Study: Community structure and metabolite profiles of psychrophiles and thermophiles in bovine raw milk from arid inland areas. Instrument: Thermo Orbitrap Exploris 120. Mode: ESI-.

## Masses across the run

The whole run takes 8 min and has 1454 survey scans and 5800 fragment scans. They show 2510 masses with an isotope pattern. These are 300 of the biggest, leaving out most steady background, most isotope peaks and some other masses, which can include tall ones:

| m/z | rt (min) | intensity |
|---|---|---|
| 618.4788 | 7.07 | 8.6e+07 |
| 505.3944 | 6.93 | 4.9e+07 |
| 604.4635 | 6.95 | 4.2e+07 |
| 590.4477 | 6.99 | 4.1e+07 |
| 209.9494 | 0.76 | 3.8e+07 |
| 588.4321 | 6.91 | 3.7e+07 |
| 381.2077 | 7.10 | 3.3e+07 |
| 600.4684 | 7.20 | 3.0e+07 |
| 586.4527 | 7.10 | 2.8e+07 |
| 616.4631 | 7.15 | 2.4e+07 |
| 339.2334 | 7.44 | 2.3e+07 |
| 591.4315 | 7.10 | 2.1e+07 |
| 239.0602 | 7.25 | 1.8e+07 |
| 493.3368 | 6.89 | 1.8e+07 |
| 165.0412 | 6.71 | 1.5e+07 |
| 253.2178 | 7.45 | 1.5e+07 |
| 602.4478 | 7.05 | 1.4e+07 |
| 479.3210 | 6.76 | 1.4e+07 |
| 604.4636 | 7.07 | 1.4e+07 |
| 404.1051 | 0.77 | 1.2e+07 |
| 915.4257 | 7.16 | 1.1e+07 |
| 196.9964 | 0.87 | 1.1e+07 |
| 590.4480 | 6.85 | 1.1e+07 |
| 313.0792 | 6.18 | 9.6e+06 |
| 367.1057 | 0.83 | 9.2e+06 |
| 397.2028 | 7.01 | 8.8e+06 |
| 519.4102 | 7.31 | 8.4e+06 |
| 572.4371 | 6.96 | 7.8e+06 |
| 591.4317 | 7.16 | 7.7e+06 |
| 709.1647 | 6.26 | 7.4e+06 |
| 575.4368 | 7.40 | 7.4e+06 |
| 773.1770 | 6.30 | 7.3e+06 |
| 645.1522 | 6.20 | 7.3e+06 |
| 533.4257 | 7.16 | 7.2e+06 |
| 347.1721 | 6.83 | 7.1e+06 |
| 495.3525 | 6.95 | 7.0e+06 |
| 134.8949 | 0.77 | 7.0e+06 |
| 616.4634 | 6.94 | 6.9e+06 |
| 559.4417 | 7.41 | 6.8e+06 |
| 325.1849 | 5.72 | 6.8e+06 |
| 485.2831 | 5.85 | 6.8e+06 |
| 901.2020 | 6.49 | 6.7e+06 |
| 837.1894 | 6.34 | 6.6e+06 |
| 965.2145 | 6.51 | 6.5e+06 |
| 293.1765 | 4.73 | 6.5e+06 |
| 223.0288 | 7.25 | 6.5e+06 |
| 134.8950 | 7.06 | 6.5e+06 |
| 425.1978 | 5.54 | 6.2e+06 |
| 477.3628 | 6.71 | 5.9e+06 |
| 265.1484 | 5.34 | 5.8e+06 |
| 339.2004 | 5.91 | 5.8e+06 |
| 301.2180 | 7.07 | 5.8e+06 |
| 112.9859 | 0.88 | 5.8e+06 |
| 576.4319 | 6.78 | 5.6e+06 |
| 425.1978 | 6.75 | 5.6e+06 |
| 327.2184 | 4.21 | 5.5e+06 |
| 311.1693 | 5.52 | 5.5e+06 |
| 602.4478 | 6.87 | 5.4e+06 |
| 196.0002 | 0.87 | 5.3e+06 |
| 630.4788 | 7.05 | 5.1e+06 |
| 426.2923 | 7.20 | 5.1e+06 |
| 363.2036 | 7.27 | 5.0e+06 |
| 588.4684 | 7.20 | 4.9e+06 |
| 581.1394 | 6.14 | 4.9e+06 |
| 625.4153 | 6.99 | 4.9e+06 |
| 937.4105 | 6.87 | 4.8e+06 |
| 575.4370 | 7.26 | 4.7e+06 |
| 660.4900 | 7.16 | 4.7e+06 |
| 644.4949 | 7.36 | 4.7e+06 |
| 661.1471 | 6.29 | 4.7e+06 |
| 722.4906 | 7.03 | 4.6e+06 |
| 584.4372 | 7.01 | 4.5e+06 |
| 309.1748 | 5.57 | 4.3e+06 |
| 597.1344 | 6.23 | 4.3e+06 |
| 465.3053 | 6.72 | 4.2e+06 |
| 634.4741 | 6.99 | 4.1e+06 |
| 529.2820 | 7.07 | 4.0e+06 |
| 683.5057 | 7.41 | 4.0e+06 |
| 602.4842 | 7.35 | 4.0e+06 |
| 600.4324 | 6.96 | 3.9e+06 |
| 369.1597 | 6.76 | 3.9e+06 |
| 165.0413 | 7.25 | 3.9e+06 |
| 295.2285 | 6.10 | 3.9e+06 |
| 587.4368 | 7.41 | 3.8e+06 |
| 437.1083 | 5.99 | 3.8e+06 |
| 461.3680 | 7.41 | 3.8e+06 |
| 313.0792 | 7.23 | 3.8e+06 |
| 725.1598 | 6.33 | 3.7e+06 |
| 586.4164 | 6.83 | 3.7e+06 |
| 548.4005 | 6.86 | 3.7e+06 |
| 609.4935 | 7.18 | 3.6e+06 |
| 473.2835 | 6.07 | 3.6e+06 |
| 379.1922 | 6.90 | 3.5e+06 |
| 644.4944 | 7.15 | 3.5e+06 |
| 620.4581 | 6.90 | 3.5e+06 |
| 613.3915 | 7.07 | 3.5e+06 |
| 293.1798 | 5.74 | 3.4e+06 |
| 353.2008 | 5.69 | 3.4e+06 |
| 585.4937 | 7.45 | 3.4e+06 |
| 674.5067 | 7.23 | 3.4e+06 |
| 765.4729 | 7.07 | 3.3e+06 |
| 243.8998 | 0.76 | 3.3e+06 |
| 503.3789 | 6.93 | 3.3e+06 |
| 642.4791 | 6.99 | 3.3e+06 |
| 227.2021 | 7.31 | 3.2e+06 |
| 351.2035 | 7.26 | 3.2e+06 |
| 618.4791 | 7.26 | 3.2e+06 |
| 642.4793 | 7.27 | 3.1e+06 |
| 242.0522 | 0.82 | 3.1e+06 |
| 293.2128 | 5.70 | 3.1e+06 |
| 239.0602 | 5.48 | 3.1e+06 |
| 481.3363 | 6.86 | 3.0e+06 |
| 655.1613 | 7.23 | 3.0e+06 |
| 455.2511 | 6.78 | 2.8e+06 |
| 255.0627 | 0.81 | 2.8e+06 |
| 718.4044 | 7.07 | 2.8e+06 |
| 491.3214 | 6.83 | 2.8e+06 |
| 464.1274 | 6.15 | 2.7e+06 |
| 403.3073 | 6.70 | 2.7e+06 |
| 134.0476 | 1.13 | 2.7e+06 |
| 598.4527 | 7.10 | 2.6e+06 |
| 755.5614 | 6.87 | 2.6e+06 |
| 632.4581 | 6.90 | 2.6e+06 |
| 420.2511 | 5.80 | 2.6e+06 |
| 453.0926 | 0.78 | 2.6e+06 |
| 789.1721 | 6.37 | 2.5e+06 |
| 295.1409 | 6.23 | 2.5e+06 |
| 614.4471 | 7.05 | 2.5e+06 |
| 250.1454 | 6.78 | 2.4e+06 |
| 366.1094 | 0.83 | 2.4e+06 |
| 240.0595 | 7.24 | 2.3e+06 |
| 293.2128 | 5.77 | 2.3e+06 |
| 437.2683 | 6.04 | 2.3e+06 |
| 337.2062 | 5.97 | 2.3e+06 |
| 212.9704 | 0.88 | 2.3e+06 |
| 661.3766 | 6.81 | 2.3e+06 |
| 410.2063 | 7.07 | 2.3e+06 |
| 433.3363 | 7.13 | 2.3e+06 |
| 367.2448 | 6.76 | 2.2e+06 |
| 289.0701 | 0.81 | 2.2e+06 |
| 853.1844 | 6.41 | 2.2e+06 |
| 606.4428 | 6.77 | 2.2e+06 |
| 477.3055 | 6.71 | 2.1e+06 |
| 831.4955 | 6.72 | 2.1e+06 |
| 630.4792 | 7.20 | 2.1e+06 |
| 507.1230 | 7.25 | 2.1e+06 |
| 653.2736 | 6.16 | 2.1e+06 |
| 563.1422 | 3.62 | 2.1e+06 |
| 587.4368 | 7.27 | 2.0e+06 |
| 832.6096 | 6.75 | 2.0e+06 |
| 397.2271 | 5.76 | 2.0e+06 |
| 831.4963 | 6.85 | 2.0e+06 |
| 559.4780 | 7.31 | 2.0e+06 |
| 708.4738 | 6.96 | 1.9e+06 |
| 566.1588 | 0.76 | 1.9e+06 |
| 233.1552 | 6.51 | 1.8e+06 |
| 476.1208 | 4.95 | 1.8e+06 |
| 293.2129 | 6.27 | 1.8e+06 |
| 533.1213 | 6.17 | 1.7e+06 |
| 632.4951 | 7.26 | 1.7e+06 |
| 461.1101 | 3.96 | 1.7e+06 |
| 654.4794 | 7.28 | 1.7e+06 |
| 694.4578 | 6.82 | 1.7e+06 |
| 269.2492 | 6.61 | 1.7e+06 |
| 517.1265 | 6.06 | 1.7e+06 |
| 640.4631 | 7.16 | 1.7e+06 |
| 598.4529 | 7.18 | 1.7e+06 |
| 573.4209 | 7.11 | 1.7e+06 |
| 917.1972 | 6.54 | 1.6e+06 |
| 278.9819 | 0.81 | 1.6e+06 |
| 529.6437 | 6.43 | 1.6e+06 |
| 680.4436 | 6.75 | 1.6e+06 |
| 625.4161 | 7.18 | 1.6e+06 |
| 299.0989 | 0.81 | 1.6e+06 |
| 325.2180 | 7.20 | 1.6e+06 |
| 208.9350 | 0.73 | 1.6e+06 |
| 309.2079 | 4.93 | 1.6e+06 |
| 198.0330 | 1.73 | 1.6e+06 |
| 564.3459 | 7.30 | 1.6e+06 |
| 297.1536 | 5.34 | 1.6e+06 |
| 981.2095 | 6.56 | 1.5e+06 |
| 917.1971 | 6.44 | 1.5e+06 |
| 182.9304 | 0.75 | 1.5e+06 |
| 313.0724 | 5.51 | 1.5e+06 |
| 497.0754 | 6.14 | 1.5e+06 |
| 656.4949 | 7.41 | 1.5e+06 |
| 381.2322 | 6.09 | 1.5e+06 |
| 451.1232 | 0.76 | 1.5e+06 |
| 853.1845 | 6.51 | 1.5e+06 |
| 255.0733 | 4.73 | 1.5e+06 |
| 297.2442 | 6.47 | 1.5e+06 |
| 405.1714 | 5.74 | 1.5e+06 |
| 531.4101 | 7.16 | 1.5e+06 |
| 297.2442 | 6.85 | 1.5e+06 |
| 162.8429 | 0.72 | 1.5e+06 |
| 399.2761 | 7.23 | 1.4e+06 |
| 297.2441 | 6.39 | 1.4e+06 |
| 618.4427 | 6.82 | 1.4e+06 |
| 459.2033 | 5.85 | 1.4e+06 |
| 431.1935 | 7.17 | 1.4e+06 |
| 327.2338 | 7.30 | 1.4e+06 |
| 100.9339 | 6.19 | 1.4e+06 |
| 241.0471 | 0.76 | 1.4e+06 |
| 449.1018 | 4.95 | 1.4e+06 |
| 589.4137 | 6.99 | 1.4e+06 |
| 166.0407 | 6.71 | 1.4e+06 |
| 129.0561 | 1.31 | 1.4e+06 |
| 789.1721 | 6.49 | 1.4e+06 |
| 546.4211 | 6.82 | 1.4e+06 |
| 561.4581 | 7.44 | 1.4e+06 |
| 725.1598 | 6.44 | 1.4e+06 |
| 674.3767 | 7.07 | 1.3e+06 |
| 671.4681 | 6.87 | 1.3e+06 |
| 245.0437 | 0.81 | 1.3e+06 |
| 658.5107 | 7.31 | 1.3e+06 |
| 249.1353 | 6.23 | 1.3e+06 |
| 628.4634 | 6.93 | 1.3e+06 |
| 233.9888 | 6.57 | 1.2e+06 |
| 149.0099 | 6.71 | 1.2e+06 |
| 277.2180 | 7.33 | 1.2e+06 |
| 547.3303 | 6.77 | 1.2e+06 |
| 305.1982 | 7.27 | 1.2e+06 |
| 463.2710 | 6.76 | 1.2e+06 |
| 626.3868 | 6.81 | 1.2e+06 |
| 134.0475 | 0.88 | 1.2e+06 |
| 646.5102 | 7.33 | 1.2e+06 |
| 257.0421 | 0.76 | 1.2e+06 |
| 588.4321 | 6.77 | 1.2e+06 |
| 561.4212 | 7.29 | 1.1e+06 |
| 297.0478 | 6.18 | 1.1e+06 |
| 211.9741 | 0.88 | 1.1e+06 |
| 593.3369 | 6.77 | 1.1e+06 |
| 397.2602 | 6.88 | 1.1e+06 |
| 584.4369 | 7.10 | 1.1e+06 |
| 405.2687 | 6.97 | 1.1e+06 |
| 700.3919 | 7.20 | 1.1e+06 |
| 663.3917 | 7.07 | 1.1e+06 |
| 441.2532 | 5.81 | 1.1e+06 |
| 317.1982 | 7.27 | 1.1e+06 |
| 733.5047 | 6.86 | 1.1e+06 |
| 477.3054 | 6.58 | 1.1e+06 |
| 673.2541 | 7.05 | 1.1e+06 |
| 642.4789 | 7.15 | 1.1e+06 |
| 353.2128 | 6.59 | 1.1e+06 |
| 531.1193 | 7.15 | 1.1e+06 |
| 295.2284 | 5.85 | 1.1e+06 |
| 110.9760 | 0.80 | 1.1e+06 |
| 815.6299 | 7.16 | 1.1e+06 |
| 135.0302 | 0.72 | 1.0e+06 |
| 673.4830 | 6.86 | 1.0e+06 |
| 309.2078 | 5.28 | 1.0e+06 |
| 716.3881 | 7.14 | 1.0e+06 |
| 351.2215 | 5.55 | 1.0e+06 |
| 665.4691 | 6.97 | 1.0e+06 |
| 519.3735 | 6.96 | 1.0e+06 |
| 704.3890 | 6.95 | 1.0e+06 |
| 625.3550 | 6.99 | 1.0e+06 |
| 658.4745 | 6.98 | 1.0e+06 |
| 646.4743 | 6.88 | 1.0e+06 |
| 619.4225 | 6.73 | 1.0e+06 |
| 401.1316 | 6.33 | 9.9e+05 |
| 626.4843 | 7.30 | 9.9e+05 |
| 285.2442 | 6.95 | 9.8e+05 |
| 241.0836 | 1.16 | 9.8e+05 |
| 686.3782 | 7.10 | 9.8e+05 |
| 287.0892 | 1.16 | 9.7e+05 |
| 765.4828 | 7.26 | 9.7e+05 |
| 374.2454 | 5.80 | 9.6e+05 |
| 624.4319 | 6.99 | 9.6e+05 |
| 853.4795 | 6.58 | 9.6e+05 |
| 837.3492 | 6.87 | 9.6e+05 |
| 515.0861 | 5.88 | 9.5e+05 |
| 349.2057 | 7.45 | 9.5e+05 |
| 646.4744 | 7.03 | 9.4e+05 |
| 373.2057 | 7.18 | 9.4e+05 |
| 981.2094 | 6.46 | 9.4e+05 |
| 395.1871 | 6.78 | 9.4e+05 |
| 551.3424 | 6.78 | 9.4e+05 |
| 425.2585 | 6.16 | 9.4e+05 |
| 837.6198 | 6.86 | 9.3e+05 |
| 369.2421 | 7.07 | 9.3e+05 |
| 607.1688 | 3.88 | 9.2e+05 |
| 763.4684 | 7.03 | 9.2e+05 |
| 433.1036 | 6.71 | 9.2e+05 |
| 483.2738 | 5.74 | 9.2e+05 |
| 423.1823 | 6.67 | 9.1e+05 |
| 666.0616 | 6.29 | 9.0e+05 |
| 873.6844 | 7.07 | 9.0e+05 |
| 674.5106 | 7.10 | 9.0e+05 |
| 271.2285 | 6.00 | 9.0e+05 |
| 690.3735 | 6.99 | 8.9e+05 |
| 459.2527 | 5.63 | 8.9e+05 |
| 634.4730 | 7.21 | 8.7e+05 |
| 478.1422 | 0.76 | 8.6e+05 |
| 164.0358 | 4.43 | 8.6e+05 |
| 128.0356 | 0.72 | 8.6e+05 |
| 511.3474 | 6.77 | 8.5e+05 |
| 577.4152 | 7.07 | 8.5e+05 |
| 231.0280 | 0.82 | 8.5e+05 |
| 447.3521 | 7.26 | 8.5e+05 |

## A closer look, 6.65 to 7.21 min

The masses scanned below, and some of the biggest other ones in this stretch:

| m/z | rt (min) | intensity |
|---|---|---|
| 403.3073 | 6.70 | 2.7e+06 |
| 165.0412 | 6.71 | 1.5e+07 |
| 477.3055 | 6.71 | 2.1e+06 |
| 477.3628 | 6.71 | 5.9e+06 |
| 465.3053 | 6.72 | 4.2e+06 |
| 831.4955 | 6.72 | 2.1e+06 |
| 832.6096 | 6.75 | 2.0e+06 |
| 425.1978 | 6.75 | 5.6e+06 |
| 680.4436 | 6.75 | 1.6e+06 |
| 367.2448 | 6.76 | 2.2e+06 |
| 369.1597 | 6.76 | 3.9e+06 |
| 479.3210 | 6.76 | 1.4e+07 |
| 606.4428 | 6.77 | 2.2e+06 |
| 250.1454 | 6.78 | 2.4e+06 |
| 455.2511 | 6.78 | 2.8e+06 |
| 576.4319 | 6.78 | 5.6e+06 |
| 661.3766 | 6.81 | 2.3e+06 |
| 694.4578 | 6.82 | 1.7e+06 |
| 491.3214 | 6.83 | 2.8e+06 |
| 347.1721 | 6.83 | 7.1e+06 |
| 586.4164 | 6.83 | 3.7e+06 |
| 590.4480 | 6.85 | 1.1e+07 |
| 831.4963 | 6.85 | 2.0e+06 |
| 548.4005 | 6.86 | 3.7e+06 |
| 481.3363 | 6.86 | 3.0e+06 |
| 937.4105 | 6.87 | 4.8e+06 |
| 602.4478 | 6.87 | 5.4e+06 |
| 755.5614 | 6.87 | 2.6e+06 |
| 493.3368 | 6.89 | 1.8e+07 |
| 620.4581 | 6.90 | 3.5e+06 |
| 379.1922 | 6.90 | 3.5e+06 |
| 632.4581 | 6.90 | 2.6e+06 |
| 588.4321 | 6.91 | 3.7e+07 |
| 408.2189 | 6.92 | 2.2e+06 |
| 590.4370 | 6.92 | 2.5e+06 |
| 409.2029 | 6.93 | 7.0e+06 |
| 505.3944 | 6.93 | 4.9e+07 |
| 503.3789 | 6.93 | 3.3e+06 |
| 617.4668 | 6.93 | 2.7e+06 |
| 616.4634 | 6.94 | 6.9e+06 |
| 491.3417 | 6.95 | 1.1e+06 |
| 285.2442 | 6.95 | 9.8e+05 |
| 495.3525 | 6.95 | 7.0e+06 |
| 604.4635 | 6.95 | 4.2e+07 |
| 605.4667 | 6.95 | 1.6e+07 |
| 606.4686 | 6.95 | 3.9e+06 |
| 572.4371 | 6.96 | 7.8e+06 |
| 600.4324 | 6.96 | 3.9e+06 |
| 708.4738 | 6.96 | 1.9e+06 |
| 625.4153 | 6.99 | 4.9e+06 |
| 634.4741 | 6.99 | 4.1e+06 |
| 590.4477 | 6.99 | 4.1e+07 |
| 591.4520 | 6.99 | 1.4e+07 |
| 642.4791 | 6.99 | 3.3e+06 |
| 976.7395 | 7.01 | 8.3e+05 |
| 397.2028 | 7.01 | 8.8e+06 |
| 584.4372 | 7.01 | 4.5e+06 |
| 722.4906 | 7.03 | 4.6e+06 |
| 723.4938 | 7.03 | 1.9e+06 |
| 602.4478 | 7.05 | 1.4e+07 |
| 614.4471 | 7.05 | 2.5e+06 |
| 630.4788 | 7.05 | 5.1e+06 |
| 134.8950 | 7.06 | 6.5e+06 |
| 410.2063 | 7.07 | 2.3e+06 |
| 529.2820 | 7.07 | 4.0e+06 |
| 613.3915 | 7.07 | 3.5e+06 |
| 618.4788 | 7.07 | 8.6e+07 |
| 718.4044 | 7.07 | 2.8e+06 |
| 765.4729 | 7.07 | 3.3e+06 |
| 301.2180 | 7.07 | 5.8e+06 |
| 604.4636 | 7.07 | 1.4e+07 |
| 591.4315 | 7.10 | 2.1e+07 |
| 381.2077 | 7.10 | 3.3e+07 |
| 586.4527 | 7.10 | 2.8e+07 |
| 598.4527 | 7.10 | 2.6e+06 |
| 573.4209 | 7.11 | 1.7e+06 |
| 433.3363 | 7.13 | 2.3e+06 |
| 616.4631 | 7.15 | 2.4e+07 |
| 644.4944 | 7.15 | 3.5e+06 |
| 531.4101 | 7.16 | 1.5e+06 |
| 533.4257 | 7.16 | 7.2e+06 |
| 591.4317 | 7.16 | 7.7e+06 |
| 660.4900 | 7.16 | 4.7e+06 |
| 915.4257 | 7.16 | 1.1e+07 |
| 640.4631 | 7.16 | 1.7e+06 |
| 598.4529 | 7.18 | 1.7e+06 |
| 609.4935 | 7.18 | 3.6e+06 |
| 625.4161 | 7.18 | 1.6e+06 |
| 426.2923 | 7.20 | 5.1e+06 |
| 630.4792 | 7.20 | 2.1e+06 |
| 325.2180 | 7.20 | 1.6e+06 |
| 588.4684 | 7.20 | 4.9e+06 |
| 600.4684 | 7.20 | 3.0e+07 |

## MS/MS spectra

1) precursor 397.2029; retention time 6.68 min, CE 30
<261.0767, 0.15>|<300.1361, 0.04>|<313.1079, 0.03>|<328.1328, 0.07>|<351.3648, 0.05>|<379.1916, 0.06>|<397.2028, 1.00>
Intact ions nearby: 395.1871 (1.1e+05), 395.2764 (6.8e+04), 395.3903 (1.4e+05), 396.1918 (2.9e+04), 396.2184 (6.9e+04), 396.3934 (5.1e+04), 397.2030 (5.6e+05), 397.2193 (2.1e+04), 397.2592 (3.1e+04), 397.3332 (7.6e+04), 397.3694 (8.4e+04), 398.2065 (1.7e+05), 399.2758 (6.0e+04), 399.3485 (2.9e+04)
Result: Ion C24H29O5-, likely [M-H]- of C24H30O5; structure open. (p = 0.92).
Peak assignments:
397.2028 = C24H29O5- (precursor)
379.1916 = C24H27O4-
328.1328 = C19H20O5-•
313.1079 = C18H17O5-
261.0767 = C14H13O5-

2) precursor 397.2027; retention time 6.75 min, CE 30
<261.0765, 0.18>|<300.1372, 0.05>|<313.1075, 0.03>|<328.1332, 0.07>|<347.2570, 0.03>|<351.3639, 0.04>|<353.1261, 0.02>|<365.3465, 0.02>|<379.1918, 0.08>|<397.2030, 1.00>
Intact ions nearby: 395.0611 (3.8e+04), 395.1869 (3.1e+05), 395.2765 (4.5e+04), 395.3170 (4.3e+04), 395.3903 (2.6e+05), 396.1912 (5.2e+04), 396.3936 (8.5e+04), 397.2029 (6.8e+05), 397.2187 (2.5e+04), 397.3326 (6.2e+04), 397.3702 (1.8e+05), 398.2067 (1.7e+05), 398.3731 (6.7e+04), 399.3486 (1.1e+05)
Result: Ion C24H29O5-, likely [M-H]- of C24H30O5; structure open. (p = 0.90).
Peak assignments:
397.2030 = C24H29O5- (precursor)
379.1918 = C24H27O4-
328.1332 = C19H20O5-•
300.1372 = C18H20O4-•
261.0765 = C14H13O5-

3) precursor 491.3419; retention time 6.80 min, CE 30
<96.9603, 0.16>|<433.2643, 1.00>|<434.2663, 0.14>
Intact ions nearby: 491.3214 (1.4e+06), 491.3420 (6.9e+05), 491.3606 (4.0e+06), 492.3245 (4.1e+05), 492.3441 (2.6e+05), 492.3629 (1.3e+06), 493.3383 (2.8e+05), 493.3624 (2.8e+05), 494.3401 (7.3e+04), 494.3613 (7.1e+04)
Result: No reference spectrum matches. Formula candidates: C29H48ClN2O2-, score 0.28. The spectrum may be mixed.

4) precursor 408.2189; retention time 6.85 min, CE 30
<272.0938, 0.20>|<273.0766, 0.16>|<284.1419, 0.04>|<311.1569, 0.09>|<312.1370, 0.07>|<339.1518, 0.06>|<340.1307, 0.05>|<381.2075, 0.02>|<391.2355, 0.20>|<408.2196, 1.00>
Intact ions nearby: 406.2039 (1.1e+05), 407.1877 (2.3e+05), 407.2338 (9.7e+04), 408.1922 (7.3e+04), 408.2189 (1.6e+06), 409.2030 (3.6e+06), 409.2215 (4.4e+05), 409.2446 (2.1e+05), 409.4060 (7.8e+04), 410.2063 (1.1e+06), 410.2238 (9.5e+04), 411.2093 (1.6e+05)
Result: The ion is C25H30NO4-. Possibly formed in the source.

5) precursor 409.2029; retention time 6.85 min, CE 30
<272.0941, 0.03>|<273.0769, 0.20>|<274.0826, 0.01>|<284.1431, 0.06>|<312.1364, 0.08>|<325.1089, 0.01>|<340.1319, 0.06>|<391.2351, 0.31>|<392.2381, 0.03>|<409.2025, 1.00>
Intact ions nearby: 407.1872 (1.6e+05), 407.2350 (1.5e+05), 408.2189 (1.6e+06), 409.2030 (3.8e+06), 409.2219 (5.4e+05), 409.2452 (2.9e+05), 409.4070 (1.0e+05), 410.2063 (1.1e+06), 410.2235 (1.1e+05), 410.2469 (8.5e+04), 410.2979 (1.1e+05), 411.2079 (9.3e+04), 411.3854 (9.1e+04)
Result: Best ion formula, uncertain: C25H29O5-.

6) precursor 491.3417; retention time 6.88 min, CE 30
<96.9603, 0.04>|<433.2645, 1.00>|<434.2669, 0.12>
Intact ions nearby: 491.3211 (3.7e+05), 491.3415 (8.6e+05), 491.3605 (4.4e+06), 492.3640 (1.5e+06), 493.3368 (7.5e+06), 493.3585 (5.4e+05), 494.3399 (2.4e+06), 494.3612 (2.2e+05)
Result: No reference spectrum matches. Formula candidates: C26H51O6S-, score 0.09. The spectrum may be mixed.

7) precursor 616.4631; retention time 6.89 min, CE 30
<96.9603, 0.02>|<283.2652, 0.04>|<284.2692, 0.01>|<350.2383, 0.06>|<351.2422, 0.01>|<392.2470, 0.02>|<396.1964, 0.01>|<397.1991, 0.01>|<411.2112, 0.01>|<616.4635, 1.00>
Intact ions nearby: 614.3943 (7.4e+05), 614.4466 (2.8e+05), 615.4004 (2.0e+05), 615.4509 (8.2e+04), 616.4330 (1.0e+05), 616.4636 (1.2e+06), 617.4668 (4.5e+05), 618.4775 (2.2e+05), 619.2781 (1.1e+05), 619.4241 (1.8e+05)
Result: Ion C34H66NO6S-, likely [M-H]- of C34H67NO6S; structure open. A better scan would help confirm this. (p = 0.83).
Peak assignments:
616.4635 = C34H66NO6S- (precursor)
350.2383 = C17H36NO4S-
283.2652 = C18H35O2-
96.9603 = HO4S-

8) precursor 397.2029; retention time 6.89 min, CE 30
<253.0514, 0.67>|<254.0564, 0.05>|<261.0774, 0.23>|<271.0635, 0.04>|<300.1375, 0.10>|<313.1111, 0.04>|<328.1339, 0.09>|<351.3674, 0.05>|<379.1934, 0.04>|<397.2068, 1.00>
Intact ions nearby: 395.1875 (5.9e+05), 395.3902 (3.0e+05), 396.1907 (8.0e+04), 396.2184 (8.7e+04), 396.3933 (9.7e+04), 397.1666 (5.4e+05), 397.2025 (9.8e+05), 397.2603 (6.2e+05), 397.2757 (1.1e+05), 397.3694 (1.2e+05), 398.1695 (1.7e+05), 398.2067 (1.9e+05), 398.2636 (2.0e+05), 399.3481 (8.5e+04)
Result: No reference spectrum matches. Formula candidates: C24H29O5-, score 0.93. If right, neutral C24H30O5, [M-H]-. Under C24H29O5-: peaks explained: 379.1934 C24H27O4-, 261.0774 C14H13O5-, 253.0514 C15H9O4-. The spectrum may be mixed.

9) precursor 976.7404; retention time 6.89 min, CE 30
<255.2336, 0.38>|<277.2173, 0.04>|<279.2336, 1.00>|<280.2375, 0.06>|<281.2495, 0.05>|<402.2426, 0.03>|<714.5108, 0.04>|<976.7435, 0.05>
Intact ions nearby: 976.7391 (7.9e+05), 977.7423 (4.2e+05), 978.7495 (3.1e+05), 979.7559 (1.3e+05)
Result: Ion C57H103NO9P-, likely [M-H]- of C57H104NO9P; structure open. (p = 0.98). Class: Glycerophospholipids.
Peak assignments:
976.7435 = C57H103NO9P- (precursor)
714.5108 = C39H73NO8P-
281.2495 = C18H33O2-
279.2336 = C18H31O2-
277.2173 = C18H29O2-
255.2336 = C16H31O2-

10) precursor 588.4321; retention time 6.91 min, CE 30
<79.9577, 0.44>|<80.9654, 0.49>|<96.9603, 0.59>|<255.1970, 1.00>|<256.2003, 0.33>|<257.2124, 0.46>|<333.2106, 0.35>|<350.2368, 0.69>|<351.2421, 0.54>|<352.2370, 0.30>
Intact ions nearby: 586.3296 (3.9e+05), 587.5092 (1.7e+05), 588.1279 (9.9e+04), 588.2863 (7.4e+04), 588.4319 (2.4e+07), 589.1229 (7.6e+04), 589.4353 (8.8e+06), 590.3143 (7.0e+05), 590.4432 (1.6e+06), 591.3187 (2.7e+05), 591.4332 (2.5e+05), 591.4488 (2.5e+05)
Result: Ion C32H62NO6S-, likely [M-H]- of C32H63NO6S; structure open. (p = 0.93).
Chance of each structure for C32H63NO6S [M-H]-:
CC(C)CCCCCCCCCCCC(O)C(CS(=O)(=O)O)NC(=O)C(=O)CCCCCCCCCCC(C)C (51%)
CCCCCC=CCCCCCCC(O)C(=O)NC(CS(=O)(=O)O)C(O)CCCCCCCCCCCCCC (20%)
none of these (29%)
Peak assignments:
350.2368 = C17H36NO4S-
333.2106 = C17H33O4S-
257.2124 = C15H29O3-
255.1970 = C15H27O3-
96.9603 = HO4S-
80.9654 = HO3S-

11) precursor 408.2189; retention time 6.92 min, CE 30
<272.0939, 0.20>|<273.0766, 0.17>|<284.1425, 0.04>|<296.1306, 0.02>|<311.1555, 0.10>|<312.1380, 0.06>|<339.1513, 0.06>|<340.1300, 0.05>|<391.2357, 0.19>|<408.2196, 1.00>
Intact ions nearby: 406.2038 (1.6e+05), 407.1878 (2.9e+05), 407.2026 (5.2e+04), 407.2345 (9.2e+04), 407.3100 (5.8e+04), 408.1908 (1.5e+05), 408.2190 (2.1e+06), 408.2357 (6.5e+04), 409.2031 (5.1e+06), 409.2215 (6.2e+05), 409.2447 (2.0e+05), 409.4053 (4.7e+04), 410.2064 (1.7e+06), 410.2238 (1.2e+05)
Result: Best ion formula, uncertain: C25H30NO4-. Possibly formed in the source.

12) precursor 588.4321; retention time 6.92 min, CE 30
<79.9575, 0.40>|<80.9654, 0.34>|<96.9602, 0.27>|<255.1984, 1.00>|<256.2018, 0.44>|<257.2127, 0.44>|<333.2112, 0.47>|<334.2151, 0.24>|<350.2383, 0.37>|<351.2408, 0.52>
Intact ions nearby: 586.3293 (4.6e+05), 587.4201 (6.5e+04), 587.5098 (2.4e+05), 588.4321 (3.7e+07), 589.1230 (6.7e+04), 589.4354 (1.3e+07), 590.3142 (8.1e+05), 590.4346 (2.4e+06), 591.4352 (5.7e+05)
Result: Ion C32H62NO6S-, likely [M-H]- of C32H63NO6S; structure open.

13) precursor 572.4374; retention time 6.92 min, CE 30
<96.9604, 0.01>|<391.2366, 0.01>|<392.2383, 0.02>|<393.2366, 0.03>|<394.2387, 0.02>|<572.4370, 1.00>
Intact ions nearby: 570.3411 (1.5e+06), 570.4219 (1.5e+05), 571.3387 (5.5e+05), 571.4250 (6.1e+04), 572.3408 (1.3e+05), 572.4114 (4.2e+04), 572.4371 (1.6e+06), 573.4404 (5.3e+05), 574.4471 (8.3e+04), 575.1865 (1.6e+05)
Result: Best ion formula, uncertain: C32H62NO5S-. A better scan would help confirm this.

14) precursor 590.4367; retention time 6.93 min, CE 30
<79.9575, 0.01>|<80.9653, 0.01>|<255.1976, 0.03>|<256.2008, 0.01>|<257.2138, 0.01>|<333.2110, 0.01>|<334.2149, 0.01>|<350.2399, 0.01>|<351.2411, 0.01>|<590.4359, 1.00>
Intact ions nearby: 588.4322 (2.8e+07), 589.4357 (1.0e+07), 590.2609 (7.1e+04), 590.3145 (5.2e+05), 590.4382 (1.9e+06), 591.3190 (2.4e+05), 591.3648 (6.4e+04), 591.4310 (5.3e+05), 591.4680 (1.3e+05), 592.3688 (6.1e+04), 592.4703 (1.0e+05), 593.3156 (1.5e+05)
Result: Best ion formula, uncertain: C32H62NO6S-. What was isolated is the M+2 isotope of that ion. (p = 0.61)

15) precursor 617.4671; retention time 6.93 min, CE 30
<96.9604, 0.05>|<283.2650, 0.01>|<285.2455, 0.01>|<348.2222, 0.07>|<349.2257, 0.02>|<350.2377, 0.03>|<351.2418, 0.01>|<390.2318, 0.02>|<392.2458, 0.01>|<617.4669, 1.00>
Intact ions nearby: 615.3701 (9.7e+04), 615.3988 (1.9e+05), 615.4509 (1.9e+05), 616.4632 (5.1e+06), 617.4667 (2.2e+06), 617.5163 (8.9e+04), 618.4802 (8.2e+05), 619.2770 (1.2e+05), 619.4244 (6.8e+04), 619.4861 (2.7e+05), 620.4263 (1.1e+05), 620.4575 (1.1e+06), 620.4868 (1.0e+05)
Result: Best ion formula, uncertain: C34H66NO6S-. What was isolated is the M+1 isotope of that ion. (p = 0.73)

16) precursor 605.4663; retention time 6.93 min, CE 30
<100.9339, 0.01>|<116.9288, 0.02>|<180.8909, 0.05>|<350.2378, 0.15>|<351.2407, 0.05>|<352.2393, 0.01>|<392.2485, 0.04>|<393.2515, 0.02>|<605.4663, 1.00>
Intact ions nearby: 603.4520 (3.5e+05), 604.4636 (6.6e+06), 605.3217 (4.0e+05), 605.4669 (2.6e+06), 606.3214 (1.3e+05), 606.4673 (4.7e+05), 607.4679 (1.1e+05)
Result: Ion C33H66NO6S-, likely [M-H]- of C33H67NO6S; structure open. What was isolated is the M+1 isotope of that ion. (p = 0.75)

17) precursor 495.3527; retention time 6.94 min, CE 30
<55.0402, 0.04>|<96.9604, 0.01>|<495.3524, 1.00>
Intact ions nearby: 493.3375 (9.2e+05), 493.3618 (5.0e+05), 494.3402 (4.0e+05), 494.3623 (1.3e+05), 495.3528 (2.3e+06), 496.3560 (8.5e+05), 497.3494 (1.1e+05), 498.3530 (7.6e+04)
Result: Best ion formula, uncertain: C29H51O4S-.

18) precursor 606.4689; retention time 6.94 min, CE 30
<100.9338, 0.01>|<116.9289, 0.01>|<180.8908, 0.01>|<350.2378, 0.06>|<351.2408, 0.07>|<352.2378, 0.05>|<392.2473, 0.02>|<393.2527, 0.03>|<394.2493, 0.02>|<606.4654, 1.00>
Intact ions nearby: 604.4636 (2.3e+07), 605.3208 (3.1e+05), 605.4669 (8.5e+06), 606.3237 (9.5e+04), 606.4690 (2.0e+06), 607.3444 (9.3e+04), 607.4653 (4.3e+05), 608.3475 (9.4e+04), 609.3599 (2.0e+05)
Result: Best ion formula, uncertain: C33H66NO6S-. What was isolated is the M+2 isotope of that ion.

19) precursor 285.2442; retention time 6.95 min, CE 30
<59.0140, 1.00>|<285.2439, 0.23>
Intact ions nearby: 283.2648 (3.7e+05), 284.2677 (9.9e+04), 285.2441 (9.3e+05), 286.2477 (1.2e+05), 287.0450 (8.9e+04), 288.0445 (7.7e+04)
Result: Ion C17H33O3-, likely [M-H]- of C17H34O3; structure open. (p = 0.72).
Peak assignments:
285.2439 = C17H33O3- (precursor)
59.0140 = C2H3O2-

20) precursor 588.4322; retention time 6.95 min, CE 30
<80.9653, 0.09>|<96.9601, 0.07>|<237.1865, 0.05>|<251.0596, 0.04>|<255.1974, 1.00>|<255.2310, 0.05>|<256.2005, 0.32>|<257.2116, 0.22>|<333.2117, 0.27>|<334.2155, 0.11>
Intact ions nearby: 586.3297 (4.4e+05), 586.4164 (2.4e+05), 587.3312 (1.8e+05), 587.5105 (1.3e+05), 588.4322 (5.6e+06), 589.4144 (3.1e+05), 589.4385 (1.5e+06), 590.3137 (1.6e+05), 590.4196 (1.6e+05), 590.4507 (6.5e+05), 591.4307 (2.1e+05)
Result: Ion C32H62NO6S-, likely [M-H]- of C32H63NO6S; structure open. (p = 0.93).
Chance of each structure for C32H63NO6S [M-H]-:
CC(C)CCCCCCCCCCCC(O)C(CS(=O)(=O)O)NC(=O)C(=O)CCCCCCCCCCC(C)C (51%)
CCCCCC=CCCCCCCC(O)C(=O)NC(CS(=O)(=O)O)C(O)CCCCCCCCCCCCCC (20%)
none of these (29%)
Peak assignments:
333.2117 = C17H33O4S-
255.1974 = C15H27O3-
251.0596 = C9H15O6S-
237.1865 = C15H25O2-
96.9601 = HO4S-
80.9653 = HO3S-

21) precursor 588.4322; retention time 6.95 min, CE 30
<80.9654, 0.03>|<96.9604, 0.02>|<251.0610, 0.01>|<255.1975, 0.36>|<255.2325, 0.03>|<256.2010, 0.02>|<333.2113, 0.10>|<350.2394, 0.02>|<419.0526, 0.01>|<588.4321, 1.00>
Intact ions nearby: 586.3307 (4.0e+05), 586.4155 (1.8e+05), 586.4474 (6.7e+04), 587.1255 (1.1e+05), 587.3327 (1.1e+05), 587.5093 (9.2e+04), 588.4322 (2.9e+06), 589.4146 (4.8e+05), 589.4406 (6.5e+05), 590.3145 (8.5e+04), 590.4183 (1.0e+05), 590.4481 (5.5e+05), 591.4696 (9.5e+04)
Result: Ion C32H62NO6S-, likely [M-H]- of C32H63NO6S; structure open. (p = 0.93). Class: Fatty Acyls.
Chance of each structure for C32H63NO6S [M-H]-:
CC(C)CCCCCCCCCCCC(O)C(CS(=O)(=O)O)NC(=O)C(=O)CCCCCCCCCCC(C)C (51%)
CCCCCC=CCCCCCCC(O)C(=O)NC(CS(=O)(=O)O)C(O)CCCCCCCCCCCCCC (20%)
none of these (29%)
Peak assignments:
588.4321 = C32H62NO6S- (precursor)
333.2113 = C17H33O4S-
255.1975 = C15H27O3-
96.9604 = HO4S-
80.9654 = HO3S-

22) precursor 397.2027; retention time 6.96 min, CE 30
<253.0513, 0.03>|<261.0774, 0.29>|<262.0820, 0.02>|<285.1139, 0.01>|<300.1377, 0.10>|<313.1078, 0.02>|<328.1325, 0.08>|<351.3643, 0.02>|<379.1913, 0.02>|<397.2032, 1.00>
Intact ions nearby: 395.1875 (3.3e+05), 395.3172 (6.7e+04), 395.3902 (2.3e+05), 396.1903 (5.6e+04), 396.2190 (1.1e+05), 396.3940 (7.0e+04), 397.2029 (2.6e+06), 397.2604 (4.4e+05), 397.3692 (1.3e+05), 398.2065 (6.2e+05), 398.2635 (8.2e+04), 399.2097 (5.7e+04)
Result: The ion is C24H29O5-. (p = 0.92).
Peak assignments:
397.2032 = C24H29O5- (precursor)
379.1913 = C24H27O4-
328.1325 = C19H20O5-•
300.1377 = C18H20O4-•
261.0774 = C14H13O5-
253.0513 = C15H9O4-

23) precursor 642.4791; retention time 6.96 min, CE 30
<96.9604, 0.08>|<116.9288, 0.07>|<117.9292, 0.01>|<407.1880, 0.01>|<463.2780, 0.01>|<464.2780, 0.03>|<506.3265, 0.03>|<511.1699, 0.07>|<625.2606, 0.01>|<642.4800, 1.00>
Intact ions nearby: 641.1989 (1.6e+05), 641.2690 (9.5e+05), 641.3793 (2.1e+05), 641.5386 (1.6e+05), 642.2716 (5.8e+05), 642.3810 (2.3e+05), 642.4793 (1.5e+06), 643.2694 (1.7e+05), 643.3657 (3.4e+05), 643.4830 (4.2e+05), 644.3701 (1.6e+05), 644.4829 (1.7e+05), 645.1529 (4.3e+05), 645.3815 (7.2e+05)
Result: Best ion formula, uncertain: C36H68NO6S-.

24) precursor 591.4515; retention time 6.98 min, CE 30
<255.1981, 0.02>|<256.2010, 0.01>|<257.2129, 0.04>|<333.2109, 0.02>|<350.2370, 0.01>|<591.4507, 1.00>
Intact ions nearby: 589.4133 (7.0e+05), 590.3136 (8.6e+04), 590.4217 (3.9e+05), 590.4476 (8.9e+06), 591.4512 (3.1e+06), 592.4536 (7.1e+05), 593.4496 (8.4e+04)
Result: Best ion formula, uncertain: C32H64NO6S-. What was isolated is the M+1 isotope of that ion. (p = 0.88)

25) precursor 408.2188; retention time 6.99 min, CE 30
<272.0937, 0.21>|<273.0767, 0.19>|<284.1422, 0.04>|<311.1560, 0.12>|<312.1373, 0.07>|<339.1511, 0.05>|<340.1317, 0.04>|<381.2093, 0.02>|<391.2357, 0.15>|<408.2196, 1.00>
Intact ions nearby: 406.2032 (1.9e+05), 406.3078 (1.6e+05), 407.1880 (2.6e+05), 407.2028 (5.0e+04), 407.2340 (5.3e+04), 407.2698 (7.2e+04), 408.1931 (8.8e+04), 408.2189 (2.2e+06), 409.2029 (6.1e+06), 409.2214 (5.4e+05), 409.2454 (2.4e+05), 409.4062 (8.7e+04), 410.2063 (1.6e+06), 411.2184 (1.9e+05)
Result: The ion is C25H30NO4-. Possibly formed in the source.

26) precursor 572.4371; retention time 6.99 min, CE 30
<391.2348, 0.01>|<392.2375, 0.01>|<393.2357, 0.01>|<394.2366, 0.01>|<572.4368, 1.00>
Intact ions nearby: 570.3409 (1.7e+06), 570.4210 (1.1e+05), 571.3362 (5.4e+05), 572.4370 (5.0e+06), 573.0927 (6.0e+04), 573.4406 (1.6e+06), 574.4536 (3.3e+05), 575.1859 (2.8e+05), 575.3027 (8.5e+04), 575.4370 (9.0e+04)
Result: Best ion formula, uncertain: C32H62NO5S-. A better scan would help confirm this.

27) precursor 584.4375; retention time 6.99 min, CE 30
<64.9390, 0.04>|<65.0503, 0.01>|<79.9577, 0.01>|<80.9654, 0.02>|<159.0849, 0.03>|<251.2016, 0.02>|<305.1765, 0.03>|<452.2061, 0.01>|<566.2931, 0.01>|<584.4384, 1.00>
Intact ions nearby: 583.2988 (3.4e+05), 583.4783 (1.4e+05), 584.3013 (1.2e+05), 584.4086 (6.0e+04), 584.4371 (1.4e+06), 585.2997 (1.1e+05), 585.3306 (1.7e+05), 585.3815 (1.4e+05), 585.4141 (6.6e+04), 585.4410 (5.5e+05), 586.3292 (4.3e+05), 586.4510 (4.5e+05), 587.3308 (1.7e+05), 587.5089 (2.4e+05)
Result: Ion C33H62NO5S-, likely [M-H-H2O]- of C33H65NO6S; structure open. This ion alone may not settle the call. (p = 0.83).
Peak assignments:
584.4384 = C33H62NO5S- (precursor)
305.1765 = C18H25O4-
251.2016 = C16H27O2-
159.0849 = C8H15OS-
80.9654 = HO3S-

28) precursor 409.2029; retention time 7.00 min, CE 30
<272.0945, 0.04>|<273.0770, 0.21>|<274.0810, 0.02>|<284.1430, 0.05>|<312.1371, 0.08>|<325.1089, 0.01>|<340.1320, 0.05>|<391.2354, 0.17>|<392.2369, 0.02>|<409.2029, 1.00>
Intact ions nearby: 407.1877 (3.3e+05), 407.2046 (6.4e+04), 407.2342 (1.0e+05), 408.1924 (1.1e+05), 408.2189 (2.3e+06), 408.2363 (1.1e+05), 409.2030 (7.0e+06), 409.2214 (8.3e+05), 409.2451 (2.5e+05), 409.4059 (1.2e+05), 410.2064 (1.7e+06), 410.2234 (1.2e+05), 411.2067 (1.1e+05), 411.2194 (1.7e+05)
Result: Ion C25H29O5-, likely [M-H]- of C25H30O5; structure open. (p = 0.98).
Chance of each structure for C25H30O5 [M-H]-:
CC(C)=CCC1C(C)=CCC2(C)C(=O)c3c(c(C=O)c(O)c(O)c3C(C)C)C(=O)C12 (14%)
Heliocide H4, CC(C)=CCC1C(C)=CCC2C(=O)c3c(C=O)c(O)c(O)c(C(C)C)c3C(=O)C21C (9%)
CC(C)=CCCC1=CCC2(C)C(=O)c3c(c(C=O)c(O)c(O)c3C(C)C)C(=O)C2C1 (9%)
CC(C)=CCCC1=CCC2C(=O)c3c(C=O)c(O)c(O)c(C(C)C)c3C(=O)C2(C)C1 (9%)
none of these (59%)
Peak assignments:
409.2029 = C25H29O5- (precursor)
340.1320 = C20H20O5-•
325.1089 = C19H17O5-
312.1371 = C19H20O4-•
284.1430 = C18H20O3-•
273.0770 = C15H13O5-

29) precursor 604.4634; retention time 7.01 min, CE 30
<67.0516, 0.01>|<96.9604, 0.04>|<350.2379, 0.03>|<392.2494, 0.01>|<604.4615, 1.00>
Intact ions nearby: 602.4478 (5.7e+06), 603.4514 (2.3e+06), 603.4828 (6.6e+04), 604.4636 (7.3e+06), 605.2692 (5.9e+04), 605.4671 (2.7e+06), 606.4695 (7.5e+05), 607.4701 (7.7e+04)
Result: Best ion formula, uncertain: C33H66NO6S-. (p = 0.52).
Peak assignments:
604.4615 = C33H66NO6S- (precursor)
392.2494 = C19H38NO5S-
350.2379 = C17H36NO4S-
96.9604 = HO4S-

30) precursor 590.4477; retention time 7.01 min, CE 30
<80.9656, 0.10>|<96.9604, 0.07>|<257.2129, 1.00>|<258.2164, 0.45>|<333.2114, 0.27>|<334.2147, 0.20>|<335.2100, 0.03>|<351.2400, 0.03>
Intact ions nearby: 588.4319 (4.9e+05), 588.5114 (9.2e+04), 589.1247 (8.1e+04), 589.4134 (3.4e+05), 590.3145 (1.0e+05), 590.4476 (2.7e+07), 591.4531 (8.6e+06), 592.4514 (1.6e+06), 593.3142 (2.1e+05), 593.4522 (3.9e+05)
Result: Ion C32H64NO6S-, likely [M-H]- of C32H65NO6S; structure open. (p = 0.94).
Chance of each structure for C32H65NO6S [M-H]-:
CC(C)CCCCCCCCCCCC(O)C(CS(=O)(=O)O)NC(=O)C(O)CCCCCCCCCCC(C)C (46%)
CCCCCCCCCCCCCCC(O)C(CS(=O)(=O)O)NC(=O)C(O)CCCCCCCCCCCCC (22%)
none of these (32%)
Peak assignments:
333.2114 = C17H33O4S-
257.2129 = C15H29O3-
96.9604 = HO4S-
80.9656 = HO3S-

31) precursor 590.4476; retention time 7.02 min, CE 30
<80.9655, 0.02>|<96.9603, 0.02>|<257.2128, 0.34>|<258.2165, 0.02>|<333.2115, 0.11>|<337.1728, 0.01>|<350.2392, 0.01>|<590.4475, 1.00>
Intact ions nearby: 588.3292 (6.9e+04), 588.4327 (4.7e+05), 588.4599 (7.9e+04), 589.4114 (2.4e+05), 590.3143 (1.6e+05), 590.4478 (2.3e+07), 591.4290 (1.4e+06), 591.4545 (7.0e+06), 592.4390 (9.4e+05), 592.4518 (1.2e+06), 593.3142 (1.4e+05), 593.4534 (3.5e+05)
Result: The ion is C32H64NO6S-. (p = 0.97).
Peak assignments:
590.4475 = C32H64NO6S- (precursor)
333.2115 = C17H33O4S-
257.2128 = C15H29O3-
96.9603 = HO4S-
80.9655 = HO3S-

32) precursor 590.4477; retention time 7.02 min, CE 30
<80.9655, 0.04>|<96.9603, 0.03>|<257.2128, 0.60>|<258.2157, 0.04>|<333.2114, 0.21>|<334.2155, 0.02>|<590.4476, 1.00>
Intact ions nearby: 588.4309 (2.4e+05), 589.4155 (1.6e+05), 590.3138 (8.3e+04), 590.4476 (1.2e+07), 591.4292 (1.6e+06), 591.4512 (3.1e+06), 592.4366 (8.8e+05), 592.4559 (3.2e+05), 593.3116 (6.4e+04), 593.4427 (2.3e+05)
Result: The ion is C32H64NO6S-. (p = 0.97). Class: Fatty Acyls.
Peak assignments:
590.4476 = C32H64NO6S- (precursor)
333.2114 = C17H33O4S-
257.2128 = C15H29O3-
96.9603 = HO4S-
80.9655 = HO3S-

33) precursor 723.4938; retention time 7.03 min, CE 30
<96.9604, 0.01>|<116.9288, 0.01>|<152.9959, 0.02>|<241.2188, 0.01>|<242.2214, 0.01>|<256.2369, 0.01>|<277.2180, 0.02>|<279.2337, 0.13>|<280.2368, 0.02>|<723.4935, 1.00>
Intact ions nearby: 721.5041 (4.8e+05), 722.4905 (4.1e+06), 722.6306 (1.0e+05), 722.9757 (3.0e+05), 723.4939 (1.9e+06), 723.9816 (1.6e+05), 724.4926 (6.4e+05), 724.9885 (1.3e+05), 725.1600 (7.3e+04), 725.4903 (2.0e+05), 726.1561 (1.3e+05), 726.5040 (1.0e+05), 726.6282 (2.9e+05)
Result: A weak lead: PA 36:1, C39H75O8P, [M+Na-2H]-. This ion alone may not settle the call. (p = 0.70).
Peak assignments:
723.4935 = C39H73NaO8P- (precursor)
279.2337 = C18H31O2-
277.2180 = C18H29O2-
241.2188 = C15H29O2-

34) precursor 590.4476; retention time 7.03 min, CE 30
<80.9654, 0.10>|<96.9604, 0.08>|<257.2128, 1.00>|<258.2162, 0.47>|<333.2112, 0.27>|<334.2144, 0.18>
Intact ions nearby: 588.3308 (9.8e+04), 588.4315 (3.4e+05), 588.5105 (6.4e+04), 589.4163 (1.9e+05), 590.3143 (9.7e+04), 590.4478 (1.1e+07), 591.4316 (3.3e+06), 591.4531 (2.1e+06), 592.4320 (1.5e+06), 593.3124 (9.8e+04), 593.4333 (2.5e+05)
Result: Ion C32H64NO6S-, likely [M-H]- of C32H65NO6S; structure open. (p = 0.94). Class: Fatty Acyls.
Chance of each structure for C32H65NO6S [M-H]-:
CC(C)CCCCCCCCCCCC(O)C(CS(=O)(=O)O)NC(=O)C(O)CCCCCCCCCCC(C)C (46%)
CCCCCCCCCCCCCCC(O)C(CS(=O)(=O)O)NC(=O)C(O)CCCCCCCCCCCCC (22%)
none of these (32%)
Peak assignments:
333.2112 = C17H33O4S-
257.2128 = C15H29O3-
96.9604 = HO4S-
80.9654 = HO3S-

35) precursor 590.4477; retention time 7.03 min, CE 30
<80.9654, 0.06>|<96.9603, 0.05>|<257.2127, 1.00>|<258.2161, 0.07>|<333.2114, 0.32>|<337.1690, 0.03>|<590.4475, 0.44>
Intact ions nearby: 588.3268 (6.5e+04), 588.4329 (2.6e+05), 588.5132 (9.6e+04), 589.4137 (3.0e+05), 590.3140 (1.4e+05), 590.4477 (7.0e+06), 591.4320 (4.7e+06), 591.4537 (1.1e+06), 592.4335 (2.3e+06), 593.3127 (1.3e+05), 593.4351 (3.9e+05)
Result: Ion C32H64NO6S-, likely [M-H]- of C32H65NO6S; structure open. (p = 0.96).
Chance of each structure for C32H65NO6S [M-H]-:
CC(C)CCCCCCCCCCCC(O)C(CS(=O)(=O)O)NC(=O)C(O)CCCCCCCCCCC(C)C (46%)
CCCCCCCCCCCCCCC(O)C(CS(=O)(=O)O)NC(=O)C(O)CCCCCCCCCCCCC (22%)
none of these (32%)
Peak assignments:
590.4475 = C32H64NO6S- (precursor)
333.2114 = C17H33O4S-
257.2127 = C15H29O3-
96.9603 = HO4S-
80.9654 = HO3S-

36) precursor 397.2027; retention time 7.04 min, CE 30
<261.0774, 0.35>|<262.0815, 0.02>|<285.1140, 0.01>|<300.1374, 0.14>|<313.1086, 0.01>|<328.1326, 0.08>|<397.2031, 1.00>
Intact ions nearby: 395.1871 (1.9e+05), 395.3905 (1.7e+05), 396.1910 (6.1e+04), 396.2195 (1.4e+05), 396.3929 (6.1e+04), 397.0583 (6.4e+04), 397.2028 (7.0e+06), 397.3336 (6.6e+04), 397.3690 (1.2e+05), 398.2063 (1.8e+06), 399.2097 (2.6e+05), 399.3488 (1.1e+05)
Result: The ion is C24H29O5-. (p = 0.92).
Peak assignments:
397.2031 = C24H29O5- (precursor)
328.1326 = C19H20O5-•
300.1374 = C18H20O4-•
261.0774 = C14H13O5-

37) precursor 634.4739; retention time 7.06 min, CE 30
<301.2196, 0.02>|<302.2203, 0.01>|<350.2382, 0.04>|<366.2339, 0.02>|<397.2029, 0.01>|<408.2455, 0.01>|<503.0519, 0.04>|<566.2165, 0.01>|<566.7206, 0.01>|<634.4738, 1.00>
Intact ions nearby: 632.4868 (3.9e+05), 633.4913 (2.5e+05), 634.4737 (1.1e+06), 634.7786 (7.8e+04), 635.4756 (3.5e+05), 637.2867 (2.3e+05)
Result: Best ion formula, uncertain: C34H68NO7S-. This ion alone may not settle the call.

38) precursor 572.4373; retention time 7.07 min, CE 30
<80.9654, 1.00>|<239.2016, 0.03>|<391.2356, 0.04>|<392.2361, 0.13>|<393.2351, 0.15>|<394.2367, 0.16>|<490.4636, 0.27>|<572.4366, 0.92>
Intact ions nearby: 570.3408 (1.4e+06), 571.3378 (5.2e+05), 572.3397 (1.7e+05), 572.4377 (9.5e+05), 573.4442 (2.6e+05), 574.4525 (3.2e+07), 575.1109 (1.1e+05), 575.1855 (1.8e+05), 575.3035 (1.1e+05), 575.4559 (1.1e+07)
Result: Best ion formula, uncertain: C32H62NO5S-. (p = 0.77).
Peak assignments:
572.4366 = C32H62NO5S- (precursor)
490.4636 = C32H60NO2-
80.9654 = HO3S-

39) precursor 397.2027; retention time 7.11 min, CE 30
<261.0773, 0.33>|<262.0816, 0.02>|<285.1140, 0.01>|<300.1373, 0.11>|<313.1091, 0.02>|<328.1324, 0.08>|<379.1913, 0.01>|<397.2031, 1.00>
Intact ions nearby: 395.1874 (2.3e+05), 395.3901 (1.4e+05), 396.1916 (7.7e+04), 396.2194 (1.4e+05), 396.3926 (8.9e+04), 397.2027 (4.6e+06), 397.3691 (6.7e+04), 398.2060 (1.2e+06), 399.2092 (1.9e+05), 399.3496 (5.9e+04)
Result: The ion is C24H29O5-. (p = 0.92).
Peak assignments:
397.2031 = C24H29O5- (precursor)
328.1324 = C19H20O5-•
313.1091 = C18H17O5-
300.1373 = C18H20O4-•
261.0773 = C14H13O5-

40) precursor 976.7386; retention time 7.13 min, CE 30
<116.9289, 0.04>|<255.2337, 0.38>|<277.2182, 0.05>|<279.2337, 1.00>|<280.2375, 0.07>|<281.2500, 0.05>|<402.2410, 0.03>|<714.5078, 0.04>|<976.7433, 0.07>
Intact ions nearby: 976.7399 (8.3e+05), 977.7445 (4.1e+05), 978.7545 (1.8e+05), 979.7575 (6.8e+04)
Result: Ion C57H103NO9P-, likely [M-H]- of C57H104NO9P; structure open. (p = 0.97).
Peak assignments:
976.7433 = C57H103NO9P- (precursor)
281.2500 = C18H33O2-
279.2337 = C18H31O2-
277.2182 = C18H29O2-
255.2337 = C16H31O2-

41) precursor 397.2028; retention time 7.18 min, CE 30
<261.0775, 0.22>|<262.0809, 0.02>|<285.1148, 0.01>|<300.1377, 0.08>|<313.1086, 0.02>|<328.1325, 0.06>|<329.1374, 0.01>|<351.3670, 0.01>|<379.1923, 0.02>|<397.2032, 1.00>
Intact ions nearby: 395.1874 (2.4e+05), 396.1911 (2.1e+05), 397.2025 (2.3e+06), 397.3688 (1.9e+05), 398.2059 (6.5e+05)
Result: The ion is C24H29O5-. (p = 0.92).
Peak assignments:
397.2032 = C24H29O5- (precursor)
379.1923 = C24H27O4-
328.1325 = C19H20O5-•
313.1086 = C18H17O5-
300.1377 = C18H20O4-•
261.0775 = C14H13O5-

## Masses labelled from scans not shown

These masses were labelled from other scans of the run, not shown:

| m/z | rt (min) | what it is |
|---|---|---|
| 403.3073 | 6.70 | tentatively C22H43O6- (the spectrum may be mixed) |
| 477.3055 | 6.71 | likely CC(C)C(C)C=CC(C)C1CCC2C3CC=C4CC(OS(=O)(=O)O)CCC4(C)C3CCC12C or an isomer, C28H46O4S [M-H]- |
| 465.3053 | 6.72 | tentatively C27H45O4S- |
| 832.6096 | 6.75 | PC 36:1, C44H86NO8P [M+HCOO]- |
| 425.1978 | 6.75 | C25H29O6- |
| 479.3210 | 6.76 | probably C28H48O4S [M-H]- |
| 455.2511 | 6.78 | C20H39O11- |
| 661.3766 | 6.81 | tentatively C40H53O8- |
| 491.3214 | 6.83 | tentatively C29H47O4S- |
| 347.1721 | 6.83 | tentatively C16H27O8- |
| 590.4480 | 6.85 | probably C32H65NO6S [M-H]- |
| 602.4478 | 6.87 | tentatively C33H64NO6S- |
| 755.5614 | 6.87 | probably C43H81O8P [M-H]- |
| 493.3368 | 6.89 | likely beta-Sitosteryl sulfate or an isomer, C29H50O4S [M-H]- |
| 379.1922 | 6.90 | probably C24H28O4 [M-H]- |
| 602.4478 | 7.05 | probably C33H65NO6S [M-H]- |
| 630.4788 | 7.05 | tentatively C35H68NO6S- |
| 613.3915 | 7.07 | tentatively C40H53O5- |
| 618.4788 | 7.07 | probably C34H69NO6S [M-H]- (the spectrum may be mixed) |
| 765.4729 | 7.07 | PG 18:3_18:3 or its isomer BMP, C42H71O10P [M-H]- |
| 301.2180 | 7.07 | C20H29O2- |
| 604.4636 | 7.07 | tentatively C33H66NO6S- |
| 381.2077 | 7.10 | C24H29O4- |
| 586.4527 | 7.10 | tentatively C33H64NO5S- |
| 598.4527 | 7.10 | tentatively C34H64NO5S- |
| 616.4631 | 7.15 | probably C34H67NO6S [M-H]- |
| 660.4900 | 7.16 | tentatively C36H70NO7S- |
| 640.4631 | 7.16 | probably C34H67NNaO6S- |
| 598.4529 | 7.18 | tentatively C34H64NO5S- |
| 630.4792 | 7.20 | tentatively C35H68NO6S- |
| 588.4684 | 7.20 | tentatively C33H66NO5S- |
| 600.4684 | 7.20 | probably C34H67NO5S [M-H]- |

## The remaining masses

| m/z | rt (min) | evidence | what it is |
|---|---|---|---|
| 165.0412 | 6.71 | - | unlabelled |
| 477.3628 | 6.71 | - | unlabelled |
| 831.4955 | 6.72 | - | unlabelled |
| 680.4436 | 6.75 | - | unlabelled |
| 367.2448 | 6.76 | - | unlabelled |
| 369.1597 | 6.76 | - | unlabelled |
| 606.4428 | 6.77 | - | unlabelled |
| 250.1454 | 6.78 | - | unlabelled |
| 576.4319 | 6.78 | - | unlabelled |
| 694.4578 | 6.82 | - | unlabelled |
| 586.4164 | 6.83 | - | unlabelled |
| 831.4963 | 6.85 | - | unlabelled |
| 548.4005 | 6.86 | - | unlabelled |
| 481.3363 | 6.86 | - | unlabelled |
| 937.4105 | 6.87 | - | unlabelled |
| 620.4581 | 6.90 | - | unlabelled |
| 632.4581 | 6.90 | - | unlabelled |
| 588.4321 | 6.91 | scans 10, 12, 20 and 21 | probably C32H63NO6S [M-H]- |
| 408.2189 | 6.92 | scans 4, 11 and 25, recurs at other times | probably C25H30NO4- (perhaps background, or a peak's tail) |
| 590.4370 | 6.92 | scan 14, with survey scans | probably an isotope peak of 588.4321 |
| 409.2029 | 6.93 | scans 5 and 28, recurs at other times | probably C25H30O5 [M-H]- (perhaps background, or a peak's tail) |
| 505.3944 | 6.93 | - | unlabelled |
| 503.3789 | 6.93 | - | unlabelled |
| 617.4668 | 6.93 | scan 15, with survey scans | probably an isotope peak of 616.4634 |
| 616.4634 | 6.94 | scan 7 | probably C34H67NO6S [M-H]- |
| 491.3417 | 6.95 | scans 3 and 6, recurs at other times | unlabelled (perhaps background, or a peak's tail) |
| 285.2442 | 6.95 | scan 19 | probably C17H34O3 [M-H]- |
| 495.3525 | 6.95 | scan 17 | tentatively C29H51O4S- |
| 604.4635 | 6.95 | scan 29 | tentatively C33H66NO6S- |
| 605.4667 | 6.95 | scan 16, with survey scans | probably an isotope peak of 604.4635 |
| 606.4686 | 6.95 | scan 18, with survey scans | probably an isotope peak of 604.4635 |
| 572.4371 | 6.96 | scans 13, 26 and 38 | tentatively C32H62NO5S- |
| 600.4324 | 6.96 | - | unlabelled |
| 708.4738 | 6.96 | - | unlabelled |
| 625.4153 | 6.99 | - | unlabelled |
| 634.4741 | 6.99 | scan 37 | tentatively C34H68NO7S- |
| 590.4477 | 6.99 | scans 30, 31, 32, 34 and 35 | probably C32H65NO6S [M-H]- |
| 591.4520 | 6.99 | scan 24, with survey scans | probably an isotope peak of 590.4477 |
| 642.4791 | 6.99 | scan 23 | tentatively C36H68NO6S- |
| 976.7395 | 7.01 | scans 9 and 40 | probably C57H104NO9P [M-H]- |
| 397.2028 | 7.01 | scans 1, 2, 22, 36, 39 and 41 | probably C24H30O5 [M-H]- |
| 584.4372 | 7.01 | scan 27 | probably C33H65NO6S [M-H-H2O]- |
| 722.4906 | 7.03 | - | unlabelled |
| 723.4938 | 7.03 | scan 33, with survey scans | probably an isotope peak of 722.4906, and not the ion that its scan alone suggests |
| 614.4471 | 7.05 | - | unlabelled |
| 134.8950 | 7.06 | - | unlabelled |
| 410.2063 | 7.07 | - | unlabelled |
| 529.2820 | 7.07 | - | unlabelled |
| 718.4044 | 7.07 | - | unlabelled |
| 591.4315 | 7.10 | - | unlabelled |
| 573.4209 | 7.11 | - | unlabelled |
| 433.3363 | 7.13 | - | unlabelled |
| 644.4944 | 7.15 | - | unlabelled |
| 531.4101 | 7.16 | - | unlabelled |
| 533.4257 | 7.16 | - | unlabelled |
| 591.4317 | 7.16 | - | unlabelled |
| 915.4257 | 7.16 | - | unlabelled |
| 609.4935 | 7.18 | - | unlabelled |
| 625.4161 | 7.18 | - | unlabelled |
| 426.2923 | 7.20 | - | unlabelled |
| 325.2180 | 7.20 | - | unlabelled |